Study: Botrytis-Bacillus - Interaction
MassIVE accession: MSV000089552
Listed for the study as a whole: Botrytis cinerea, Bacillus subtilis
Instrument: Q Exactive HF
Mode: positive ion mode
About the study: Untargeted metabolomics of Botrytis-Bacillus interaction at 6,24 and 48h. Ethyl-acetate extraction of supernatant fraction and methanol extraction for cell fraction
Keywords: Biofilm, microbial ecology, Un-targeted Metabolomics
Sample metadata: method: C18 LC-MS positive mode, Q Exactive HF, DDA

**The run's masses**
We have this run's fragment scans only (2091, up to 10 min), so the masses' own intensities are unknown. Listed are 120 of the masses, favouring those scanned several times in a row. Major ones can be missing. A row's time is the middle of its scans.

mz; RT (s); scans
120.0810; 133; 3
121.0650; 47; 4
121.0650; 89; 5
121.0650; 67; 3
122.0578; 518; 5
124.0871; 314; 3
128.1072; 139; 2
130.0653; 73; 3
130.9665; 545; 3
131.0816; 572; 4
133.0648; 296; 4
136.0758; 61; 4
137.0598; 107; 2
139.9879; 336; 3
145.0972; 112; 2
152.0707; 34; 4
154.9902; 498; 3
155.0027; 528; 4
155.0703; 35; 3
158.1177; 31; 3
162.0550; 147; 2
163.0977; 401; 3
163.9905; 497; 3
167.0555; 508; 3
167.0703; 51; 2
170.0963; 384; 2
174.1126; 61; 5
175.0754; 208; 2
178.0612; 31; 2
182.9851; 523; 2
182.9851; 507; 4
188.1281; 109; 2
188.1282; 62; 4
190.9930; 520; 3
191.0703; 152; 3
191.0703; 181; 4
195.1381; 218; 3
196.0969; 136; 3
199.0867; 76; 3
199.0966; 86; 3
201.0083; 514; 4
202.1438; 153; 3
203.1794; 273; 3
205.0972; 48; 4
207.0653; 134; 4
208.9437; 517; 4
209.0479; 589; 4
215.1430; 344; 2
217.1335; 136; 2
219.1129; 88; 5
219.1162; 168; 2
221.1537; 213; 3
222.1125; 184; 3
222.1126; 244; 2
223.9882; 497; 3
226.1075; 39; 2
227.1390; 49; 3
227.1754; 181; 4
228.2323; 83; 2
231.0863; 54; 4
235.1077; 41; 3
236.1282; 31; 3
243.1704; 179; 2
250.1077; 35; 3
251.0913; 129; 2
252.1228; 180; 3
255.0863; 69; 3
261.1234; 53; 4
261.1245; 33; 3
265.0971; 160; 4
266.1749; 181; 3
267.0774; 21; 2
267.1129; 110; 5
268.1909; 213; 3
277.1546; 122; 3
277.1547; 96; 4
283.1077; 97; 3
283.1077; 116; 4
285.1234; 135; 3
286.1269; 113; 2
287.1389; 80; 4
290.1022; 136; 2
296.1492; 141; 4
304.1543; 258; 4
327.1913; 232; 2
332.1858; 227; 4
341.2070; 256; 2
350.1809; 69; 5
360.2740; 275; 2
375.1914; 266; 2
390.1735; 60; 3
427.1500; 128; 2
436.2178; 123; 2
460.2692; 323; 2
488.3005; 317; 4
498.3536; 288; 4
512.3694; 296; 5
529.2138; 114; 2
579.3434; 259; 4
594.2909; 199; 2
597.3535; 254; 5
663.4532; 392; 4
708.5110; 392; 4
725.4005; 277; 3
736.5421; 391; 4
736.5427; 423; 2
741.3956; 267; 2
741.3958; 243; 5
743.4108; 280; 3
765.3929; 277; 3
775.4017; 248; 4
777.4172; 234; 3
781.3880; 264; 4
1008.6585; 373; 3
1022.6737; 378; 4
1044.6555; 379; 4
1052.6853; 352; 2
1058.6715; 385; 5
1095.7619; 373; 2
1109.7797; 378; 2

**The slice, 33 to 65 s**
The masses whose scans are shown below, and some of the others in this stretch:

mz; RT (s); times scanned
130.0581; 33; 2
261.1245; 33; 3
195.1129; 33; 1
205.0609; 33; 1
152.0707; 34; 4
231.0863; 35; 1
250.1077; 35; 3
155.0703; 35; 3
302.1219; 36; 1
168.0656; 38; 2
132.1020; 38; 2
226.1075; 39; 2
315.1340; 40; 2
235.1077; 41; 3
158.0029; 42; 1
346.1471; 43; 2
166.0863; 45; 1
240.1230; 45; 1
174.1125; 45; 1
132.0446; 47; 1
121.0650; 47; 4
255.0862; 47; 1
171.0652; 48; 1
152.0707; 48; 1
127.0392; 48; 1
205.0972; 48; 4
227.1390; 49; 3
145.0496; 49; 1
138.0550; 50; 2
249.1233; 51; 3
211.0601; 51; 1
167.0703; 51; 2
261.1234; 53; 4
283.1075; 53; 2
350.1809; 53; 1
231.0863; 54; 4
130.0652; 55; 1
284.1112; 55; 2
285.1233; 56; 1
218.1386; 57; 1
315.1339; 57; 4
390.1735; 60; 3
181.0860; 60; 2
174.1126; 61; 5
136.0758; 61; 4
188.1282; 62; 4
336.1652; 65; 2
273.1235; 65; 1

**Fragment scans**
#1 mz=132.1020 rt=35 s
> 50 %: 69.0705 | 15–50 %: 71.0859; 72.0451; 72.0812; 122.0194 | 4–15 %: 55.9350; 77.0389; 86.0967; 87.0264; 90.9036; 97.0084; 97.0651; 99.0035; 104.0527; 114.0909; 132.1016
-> Likely formula C6H13NO2 ([M+H]+, ion C6H14NO2+). Confidence 0.95.
Candidates for C6H13NO2 [M+H]+, with the chance of each:
  0.07 2-hydroxy-4-methylpentanamide, CC(C)CC(O)C(N)=O
  0.05 2-hydroxy-3-methylpentanamide, CCC(C)C(O)C(N)=O
  0.04 2-hydroxyhexanamide, CCCCC(O)C(N)=O
  0.84 not listed
Fragment ions:
  132.1016: C6H14NO2+ (precursor)
  114.0909: C6H12NO+ (H2O lost)
  97.0651: C6H9O+ (H2O + NH3 lost)
  86.0967: C5H12N+ (CH2O2 lost)
  72.0812: C4H10N+ (C2H4O2 lost)
  72.0451: C3H6NO+ (C3H8O lost)
  71.0859: C5H11+ (CH3NO2 lost)
  69.0705: C5H9+ (CH5NO2 lost)

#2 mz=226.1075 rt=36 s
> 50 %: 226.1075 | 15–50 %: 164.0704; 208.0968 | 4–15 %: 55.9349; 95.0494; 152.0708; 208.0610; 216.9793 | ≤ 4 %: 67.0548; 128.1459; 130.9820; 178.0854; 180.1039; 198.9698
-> Ion formula C11H16NO4+; adduct and structure open. Confidence 0.97.
Candidates for C11H15NO4 [M+H]+, with the chance of each:
  0.11 N-[4-(2,3-dihydroxypropoxy)phenyl]acetamide, CC(=O)Nc1ccc(OCC(O)CO)cc1
  0.03 CC(=O)Nc1ccc(O)c(CC(O)CO)c1 (in silico)
  0.86 not listed
Fragment ions:
  226.1075: C11H16NO4+ (precursor)
  208.0968: C11H14NO3+ (H2O lost)
  164.0704: C9H10NO2+ (C2H6O2 lost)
  152.0708: C8H10NO2+ (C3H6O2 lost)
  95.0494: C6H7O+
  67.0548: C5H7+

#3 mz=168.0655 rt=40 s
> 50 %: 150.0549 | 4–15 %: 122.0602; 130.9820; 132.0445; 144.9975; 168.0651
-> Likely formula C8H9NO3 ([M+H]+, ion C8H10NO3+). Confidence 0.88.
Fragment ions:
  168.0651: C8H10NO3+ (precursor)
  150.0549: C8H8NO2+ (H2O lost)
  132.0445: C8H6NO+ (2 H2O lost)
  122.0602: C7H8NO+ (CH2O2 lost)

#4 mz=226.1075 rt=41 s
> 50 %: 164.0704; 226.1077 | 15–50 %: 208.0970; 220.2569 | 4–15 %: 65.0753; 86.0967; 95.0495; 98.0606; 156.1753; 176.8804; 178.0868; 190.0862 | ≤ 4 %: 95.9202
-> Likely formula C11H15NO4 ([M+H]+, ion C11H16NO4+). Confidence 0.92.
Fragment ions:
  226.1077: C11H16NO4+ (precursor)
  208.0970: C11H14NO3+ (H2O lost)
  190.0862: C11H12NO2+ (2 H2O lost)
  178.0868: C10H12NO2+ (CH4O2 lost)
  164.0704: C9H10NO2+ (C2H6O2 lost)
  98.0606: C5H8NO+
  95.0495: C6H7O+
  86.0967: C5H12N+

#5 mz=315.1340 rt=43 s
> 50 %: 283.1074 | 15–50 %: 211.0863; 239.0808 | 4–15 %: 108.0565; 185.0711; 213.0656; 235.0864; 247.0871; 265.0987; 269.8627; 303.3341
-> Likely formula C17H18N2O4 ([M+H]+, ion C17H19N2O4+). Confidence 0.98. Class: Harmala alkaloids.
Candidates for C17H18N2O4 [M+H]+, with the chance of each:
  0.18 COC(CC(=O)c1nccc2c1[nH]c1ccccc12)C(O)CO (in silico)
  0.82 not listed
Fragment ions:
  283.1074: C16H15N2O3+ (CH4O lost)
  265.0987: C16H13N2O2+
  247.0871: C16H11N2O+
  235.0864: C15H11N2O+
  213.0656: C12H9N2O2+
  211.0863: C13H11N2O+
  185.0711: C11H9N2O+

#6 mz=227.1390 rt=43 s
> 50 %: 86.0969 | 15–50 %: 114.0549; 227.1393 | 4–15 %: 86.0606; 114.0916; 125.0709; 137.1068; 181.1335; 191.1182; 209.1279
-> Likely formula C11H18N2O3 ([M+H]+, ion C11H19N2O3+). Confidence 0.83. Class: Carboxylic acids and derivatives.
Candidates for C11H18N2O3 [M+H]+, with the chance of each:
  0.15 cyclo(L-Leu-L-4-Hyp), CC(C)CC1NC(=O)C2CC(O)CN2C1=O
  0.11 CC(C)CC1NC(=O)C2C(O)CCN2C1=O
  0.06 CCC(C)C1NC(=O)C2CC(O)CN2C1=O
  0.04 CCC(C)C1NC(=O)C2C(O)CCN2C1=O
  0.03 CC(C)CC1N=C(O)C2CCC(O)N2C1=O
  0.61 not listed
Fragment ions:
  227.1393: C11H19N2O3+ (precursor)
  209.1279: C11H17N2O2+ (H2O lost)
  191.1182: C11H15N2O+ (2 H2O lost)
  181.1335: C10H17N2O+ (CH2O2 lost)
  137.1068: C8H13N2+ (C3H6O3 lost)
  125.0709: C6H9N2O+
  114.0916: C6H12NO+
  114.0549: C5H8NO2+
  86.0969: C5H12N+
  86.0606: C4H8NO+

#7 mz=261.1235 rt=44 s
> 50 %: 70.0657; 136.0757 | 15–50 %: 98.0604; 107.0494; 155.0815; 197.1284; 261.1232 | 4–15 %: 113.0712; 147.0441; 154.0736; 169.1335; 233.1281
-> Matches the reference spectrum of cyclo(tyrosyl-prolyl). Formula C14H16N2O3, ion [M+H]+, structure O=C1C(Cc2ccc(O)cc2)N=C(O)C2CCCN12. (Carboxylic acids and derivatives).
Fragment ions:
  261.1232: C14H17N2O3+ (precursor)
  233.1281: C13H17N2O2+ (CO lost)
  155.0815: C7H11N2O2+
  147.0441: C9H7O2+
  136.0757: C8H10NO+ tyrosine immonium
  113.0712: C5H9N2O+
  107.0494: C7H7O+ hydroxybenzyl
  98.0604: C5H8NO+
  70.0657: C4H8N+ pyrrolinium (proline/pyrrolidine immonium)

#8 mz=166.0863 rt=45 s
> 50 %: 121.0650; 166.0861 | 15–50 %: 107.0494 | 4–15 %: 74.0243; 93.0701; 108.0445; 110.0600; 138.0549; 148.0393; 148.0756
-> Ion formula C9H12NO2+; adduct and structure open. Confidence 1.00.
Fragment ions:
  166.0861: C9H12NO2+ (precursor)
  148.0756: C9H10NO+ (H2O lost)
  138.0549: C7H8NO2+ (C2H4 lost)
  121.0650: C8H9O+ (CH3NO lost)
  110.0600: C6H8NO+ (C3H4O lost)
  108.0445: C6H6NO+ (C3H6O lost)
  107.0494: C7H7O+ (C2H5NO lost)
  93.0701: C7H9+ (C2H3NO2 lost)
  74.0243: C2H4NO2+ (C7H8 lost)

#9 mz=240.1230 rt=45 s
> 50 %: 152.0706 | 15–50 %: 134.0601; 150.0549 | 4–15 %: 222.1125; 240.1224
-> Likely formula C12H17NO4 ([M+H]+, ion C12H18NO4+). Confidence 0.99. Class: Pyridines and derivatives.
Candidates for C12H17NO4 [M+H]+, with the chance of each:
  0.14 CCCC(=O)OCc1cnc(C)c(O)c1CO (in silico)
  0.03 CCCC(=O)OCc1c(CO)cnc(C)c1O (in silico)
  0.83 not listed
Fragment ions:
  240.1224: C12H18NO4+ (precursor)
  222.1125: C12H16NO3+ (H2O lost)
  152.0706: C8H10NO2+ (C4H8O2 lost)
  150.0549: C8H8NO2+ (C4H10O2 lost)
  134.0601: C8H8NO+

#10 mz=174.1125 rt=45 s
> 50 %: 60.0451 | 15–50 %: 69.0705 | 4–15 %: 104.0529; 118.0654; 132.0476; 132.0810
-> Likely formula C8H15NO3 ([M+H]+, ion C8H16NO3+). Confidence 0.90. Class: Carboxylic acids and derivatives.
Fragment ions:
  69.0705: C5H9+
  60.0451: C2H6NO+

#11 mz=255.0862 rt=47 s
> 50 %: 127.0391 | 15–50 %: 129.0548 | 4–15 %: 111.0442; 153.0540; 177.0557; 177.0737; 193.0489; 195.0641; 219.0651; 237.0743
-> Likely formula C12H14O6 ([M+H]+, ion C12H15O6+). Confidence 0.93.
Fragment ions:
  219.0651: C12H11O4+ (2 H2O lost)
  177.0557: C10H9O3+ (C2H6O3 lost)
  153.0540: C8H9O3+
  129.0548: C6H9O3+
  127.0391: C6H7O3+
  111.0442: C6H7O2+

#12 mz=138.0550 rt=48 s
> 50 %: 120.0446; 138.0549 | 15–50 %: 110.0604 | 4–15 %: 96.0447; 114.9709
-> Ion formula C7H8NO2+; adduct and structure open. Confidence 1.00.
Fragment ions:
  138.0549: C7H8NO2+ (precursor)
  120.0446: C7H6NO+ (H2O lost)
  110.0604: C6H8NO+ (CO lost)
  96.0447: C5H6NO+ (C2H2O lost)

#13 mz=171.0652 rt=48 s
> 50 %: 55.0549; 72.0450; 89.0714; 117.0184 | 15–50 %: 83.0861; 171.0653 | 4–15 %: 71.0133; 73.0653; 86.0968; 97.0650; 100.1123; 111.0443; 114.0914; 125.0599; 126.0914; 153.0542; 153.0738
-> Ion formula C8H11O4+; adduct and structure open. Confidence 0.99.
Fragment ions:
  171.0653: C8H11O4+ (precursor)
  153.0542: C8H9O3+ (H2O lost)
  125.0599: C7H9O2+ (CH2O2 lost)
  117.0184: C4H5O4+ (C4H6 lost)
  111.0443: C6H7O2+ (C2H4O2 lost)
  97.0650: C6H9O+ (C2H2O3 lost)
  83.0861: C6H11+ (C2O4 lost)
  73.0653: C4H9O+ (C4H2O3 lost)
  71.0133: C3H3O2+
  55.0549: C4H7+

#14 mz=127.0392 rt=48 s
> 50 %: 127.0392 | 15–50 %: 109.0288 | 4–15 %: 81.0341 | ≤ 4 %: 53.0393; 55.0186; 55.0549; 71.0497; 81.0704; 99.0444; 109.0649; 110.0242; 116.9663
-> Ion formula C6H7O3+; adduct and structure open. Confidence 1.00.
Fragment ions:
  127.0392: C6H7O3+ (precursor)
  109.0288: C6H5O2+ (H2O lost)
  99.0444: C5H7O2+ (CO lost)
  81.0341: C5H5O+ (CH2O2 lost)
  71.0497: C4H7O+ (C2O2 lost)
  55.0549: C4H7+ (C2O3 lost)
  55.0186: C3H3O+ (C3H4O2 lost)
  53.0393: C4H5+ (C2H2O3 lost)

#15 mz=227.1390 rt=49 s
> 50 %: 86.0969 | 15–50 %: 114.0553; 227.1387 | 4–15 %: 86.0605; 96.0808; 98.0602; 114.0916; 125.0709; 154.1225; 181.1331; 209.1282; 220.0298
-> Likely formula C11H18N2O3 ([M+H]+, ion C11H19N2O3+). Confidence 0.83. Class: Carboxylic acids and derivatives.
Candidates for C11H18N2O3 [M+H]+, with the chance of each:
  0.15 cyclo(L-Leu-L-4-Hyp), CC(C)CC1NC(=O)C2CC(O)CN2C1=O
  0.11 CC(C)CC1NC(=O)C2C(O)CCN2C1=O
  0.06 CCC(C)C1NC(=O)C2CC(O)CN2C1=O
  0.04 CCC(C)C1NC(=O)C2C(O)CCN2C1=O
  0.03 CC(C)CC1N=C(O)C2CCC(O)N2C1=O
  0.61 not listed
Fragment ions:
  227.1387: C11H19N2O3+ (precursor)
  209.1282: C11H17N2O2+ (H2O lost)
  181.1331: C10H17N2O+ (CH2O2 lost)
  154.1225: C9H16NO+ (C2H3NO2 lost)
  125.0709: C6H9N2O+
  114.0916: C6H12NO+
  114.0553: C5H8NO2+
  98.0602: C5H8NO+
  96.0808: C6H10N+
  86.0969: C5H12N+
  86.0605: C4H8NO+

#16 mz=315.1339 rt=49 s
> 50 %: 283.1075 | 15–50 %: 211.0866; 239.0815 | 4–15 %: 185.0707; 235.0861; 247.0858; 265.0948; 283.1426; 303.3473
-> Likely formula C17H18N2O4 ([M+H]+, ion C17H19N2O4+). Confidence 0.98. Class: Harmala alkaloids.
Candidates for C17H18N2O4 [M+H]+, with the chance of each:
  0.18 COC(CC(=O)c1nccc2c1[nH]c1ccccc12)C(O)CO (in silico)
  0.82 not listed
Fragment ions:
  283.1075: C16H15N2O3+ (CH4O lost)
  239.0815: C14H11N2O2+ (C3H8O2 lost)
  235.0861: C15H11N2O+
  211.0866: C13H11N2O+
  185.0707: C11H9N2O+

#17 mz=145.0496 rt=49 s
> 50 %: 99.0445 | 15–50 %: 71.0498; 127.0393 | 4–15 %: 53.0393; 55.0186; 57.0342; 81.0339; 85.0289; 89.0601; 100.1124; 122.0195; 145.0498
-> Ion formula C6H9O4+; adduct and structure open. May be an in-source fragment. Confidence 1.00.
Fragment ions:
  145.0498: C6H9O4+ (precursor)
  127.0393: C6H7O3+ (H2O lost)
  99.0445: C5H7O2+ (CH2O2 lost)
  89.0601: C4H9O2+ (C2O2 lost)
  85.0289: C4H5O2+ (C2H4O2 lost)
  81.0339: C5H5O+ (CH2O2 + H2O lost)
  71.0498: C4H7O+ (C2H2O3 lost)
  57.0342: C3H5O+ (C3H4O3 lost)
  55.0186: C3H3O+ (C3H6O3 lost)
  53.0393: C4H5+ (C2H4O4 lost)

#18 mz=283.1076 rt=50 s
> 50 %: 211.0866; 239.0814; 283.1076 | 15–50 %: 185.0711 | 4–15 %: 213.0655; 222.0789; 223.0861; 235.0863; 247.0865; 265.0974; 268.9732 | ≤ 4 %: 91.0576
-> Ion formula C16H15N2O3+; adduct and structure open. Confidence 1.00.
Fragment ions:
  283.1076: C16H15N2O3+ (precursor)
  265.0974: C16H13N2O2+ (H2O lost)
  247.0865: C16H11N2O+ (2 H2O lost)
  239.0814: C14H11N2O2+ (C2H4O lost)
  235.0863: C15H11N2O+ (CH4O2 lost)
  223.0861: C14H11N2O+ (C2H4O2 lost)
  213.0655: C12H9N2O2+ (C4H6O lost)
  211.0866: C13H11N2O+ (C3H4O2 lost)
  185.0711: C11H9N2O+ (C5H6O2 lost)

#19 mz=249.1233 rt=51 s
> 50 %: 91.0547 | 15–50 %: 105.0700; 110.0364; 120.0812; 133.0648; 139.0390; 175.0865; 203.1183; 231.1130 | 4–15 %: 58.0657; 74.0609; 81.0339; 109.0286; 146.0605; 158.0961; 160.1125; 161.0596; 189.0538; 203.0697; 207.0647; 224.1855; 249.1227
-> Likely formula C13H16N2O3 ([M+H]+, ion C13H17N2O3+). Confidence 0.85.
Candidates for C13H16N2O3 [M+H]+, with the chance of each:
  0.24 3-benzyl-6-(2-hydroxyethyl)piperazine-2,5-dione, O=C1NC(Cc2ccccc2)C(=O)NC1CCO
  0.04 6-benzyl-3-(hydroxymethyl)-3-methylpiperazine-2,5-dione, CC1(CO)NC(=O)C(Cc2ccccc2)NC1=O
  0.72 not listed
Fragment ions:
  249.1227: C13H17N2O3+ (precursor)
  231.1130: C13H15N2O2+ (H2O lost)
  203.1183: C12H15N2O+ (CH2O2 lost)
  203.0697: C12H11O3+ (CH6N2 lost)
  175.0865: C10H11N2O+ (C3H6O2 lost)
  161.0596: C10H9O2+ (C3H8N2O lost)
  160.1125: C11H14N+ (C2H3NO3 lost)
  158.0961: C11H12N+ (C2H5NO3 lost)
  146.0605: C9H8NO+
  139.0390: C7H7O3+
  133.0648: C9H9O+
  120.0812: C8H10N+
  110.0364: C6H6O2+•
  109.0286: C6H5O2+
  105.0700: C8H9+
  91.0547: C7H7+
  81.0339: C5H5O+
  74.0609: C3H8NO+
  58.0657: C3H8N+

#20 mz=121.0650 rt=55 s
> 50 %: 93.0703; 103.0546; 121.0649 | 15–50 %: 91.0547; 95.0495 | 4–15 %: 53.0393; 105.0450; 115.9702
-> Ion formula C8H9O+; adduct and structure open. Confidence 1.00.
Fragment ions:
  121.0649: C8H9O+ (precursor)
  103.0546: C8H7+ (H2O lost)
  95.0495: C6H7O+ (C2H2 lost)
  93.0703: C7H9+ (CO lost)
  91.0547: C7H7+ (CH2O lost)
  53.0393: C4H5+ (C4H4O lost)

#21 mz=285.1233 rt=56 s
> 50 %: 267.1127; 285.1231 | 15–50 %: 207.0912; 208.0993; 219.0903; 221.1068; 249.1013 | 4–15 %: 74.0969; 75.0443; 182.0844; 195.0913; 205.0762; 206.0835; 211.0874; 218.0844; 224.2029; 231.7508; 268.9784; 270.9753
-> Likely formula C16H16N2O3 ([M+H]+, ion C16H17N2O3+). Confidence 0.94. Class: Harmala alkaloids.
Candidates for C16H16N2O3 [M+H]+, with the chance of each:
  0.30 Fusarindole D, O=C(CCC(O)CO)c1nccc2c1[nH]c1ccccc12
  0.08 Fusarindole E, O=C(c1nccc2c1[nH]c1ccccc12)C(O)CCCO
  0.03 CC(O)C(O)CC(=O)c1nccc2c1[nH]c1ccccc12 (in silico)
  0.59 not listed
Fragment ions:
  285.1231: C16H17N2O3+ (precursor)
  267.1127: C16H15N2O2+ (H2O lost)
  221.1068: C15H13N2+ (CH2O2 + H2O lost)
  219.0903: C12H13NO3+•
  211.0874: C13H11N2O+ (C3H6O2 lost)
  208.0993: C14H12N2+•
  207.0912: C14H11N2+ (C2H6O3 lost)
  206.0835: C14H10N2+•
  205.0762: C14H9N2+
  195.0913: C13H11N2+ (C3H6O3 lost)
  75.0443: C3H7O2+

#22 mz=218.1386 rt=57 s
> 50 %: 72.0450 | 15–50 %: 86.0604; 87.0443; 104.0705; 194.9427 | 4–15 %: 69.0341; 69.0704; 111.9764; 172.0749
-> Ion formula C10H20NO4+; adduct and structure open. Confidence 1.00.
Fragment ions:
  104.0705: C4H10NO2+
  87.0443: C4H7O2+
  86.0604: C4H8NO+
  72.0450: C3H6NO+
  69.0704: C5H9+
  69.0341: C4H5O+

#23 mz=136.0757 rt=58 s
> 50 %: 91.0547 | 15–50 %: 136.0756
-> Ion formula C8H10NO+; adduct and structure open. Confidence 1.00. Class: Benzene and substituted derivatives. May be an in-source fragment.
Fragment ions:
  136.0756: C8H10NO+ (precursor)
  91.0547: C7H7+ (CH3NO lost)

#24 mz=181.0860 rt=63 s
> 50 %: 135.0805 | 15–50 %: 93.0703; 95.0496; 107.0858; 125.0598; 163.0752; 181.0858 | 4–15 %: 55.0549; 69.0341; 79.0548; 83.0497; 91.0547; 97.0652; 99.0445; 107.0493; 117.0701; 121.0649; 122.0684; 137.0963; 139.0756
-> Ion formula C10H13O3+; adduct and structure open. Confidence 1.00.
Fragment ions:
  181.0858: C10H13O3+ (precursor)
  163.0752: C10H11O2+ (H2O lost)
  139.0756: C8H11O2+ (C2H2O lost)
  137.0963: C9H13O+ (CO2 lost)
  135.0805: C9H11O+ (CH2O2 lost)
  125.0598: C7H9O2+ (C3H4O lost)
  121.0649: C8H9O+ (C2H4O2 lost)
  117.0701: C9H9+ (CH2O2 + H2O lost)
  107.0858: C8H11+ (C2H2O3 lost)
  107.0493: C7H7O+ (C3H6O2 lost)
  99.0445: C5H7O2+ (C5H6O lost)
  97.0652: C6H9O+ (C4H4O2 lost)
  95.0496: C6H7O+ (C4H6O2 lost)
  93.0703: C7H9+ (C3H4O3 lost)
  91.0547: C7H7+ (C3H6O3 lost)
  83.0497: C5H7O+ (C5H6O2 lost)
  79.0548: C6H7+
  69.0341: C4H5O+
  55.0549: C4H7+

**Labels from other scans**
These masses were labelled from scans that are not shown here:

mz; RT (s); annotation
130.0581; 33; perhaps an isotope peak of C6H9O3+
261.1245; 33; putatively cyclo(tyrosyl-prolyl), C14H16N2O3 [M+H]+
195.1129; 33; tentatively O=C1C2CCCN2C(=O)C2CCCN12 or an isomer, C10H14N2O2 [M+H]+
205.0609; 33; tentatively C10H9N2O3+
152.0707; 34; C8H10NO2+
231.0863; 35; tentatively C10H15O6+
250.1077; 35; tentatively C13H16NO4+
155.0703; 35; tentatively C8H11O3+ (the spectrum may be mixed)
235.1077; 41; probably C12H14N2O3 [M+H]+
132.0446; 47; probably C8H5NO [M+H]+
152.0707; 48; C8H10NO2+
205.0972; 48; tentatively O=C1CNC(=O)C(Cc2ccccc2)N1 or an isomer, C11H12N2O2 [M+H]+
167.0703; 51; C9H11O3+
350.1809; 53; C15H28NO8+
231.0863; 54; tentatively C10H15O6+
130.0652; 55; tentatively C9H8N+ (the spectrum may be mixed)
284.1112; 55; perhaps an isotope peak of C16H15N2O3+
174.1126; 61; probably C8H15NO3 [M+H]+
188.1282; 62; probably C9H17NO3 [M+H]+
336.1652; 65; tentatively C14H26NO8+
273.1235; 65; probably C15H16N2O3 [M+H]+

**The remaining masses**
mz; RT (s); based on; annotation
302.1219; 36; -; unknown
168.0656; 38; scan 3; probably C8H9NO3 [M+H]+
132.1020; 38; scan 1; probably C6H13NO2 [M+H]+
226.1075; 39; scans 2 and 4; probably C11H15NO4 [M+H]+
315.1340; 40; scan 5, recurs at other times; probably C17H18N2O4 [M+H]+ (perhaps background, or a peak's tail)
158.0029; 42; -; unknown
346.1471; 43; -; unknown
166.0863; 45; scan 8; C9H12NO2+
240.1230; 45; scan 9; probably C12H17NO4 [M+H]+
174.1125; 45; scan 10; probably C8H15NO3 [M+H]+
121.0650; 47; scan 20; C8H9O+
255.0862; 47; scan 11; probably C12H14O6 [M+H]+
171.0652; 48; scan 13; C8H11O4+
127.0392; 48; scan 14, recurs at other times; C6H7O3+ (perhaps background, or a peak's tail)
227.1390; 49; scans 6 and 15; probably C11H18N2O3 [M+H]+
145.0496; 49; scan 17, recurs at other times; C6H9O4+ (perhaps background, or a peak's tail)
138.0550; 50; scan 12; C7H8NO2+
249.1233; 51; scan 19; probably C13H16N2O3 [M+H]+
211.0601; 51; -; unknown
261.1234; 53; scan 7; putatively cyclo(tyrosyl-prolyl), C14H16N2O3 [M+H]+
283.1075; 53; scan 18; C16H15N2O3+
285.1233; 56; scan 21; probably C16H16N2O3 [M+H]+
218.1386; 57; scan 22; C10H20NO4+
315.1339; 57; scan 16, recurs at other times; probably C17H18N2O4 [M+H]+ (perhaps background, or a peak's tail)
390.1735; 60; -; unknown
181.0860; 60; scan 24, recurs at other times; C10H13O3+ (perhaps background, or a peak's tail)
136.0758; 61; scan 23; C8H10NO+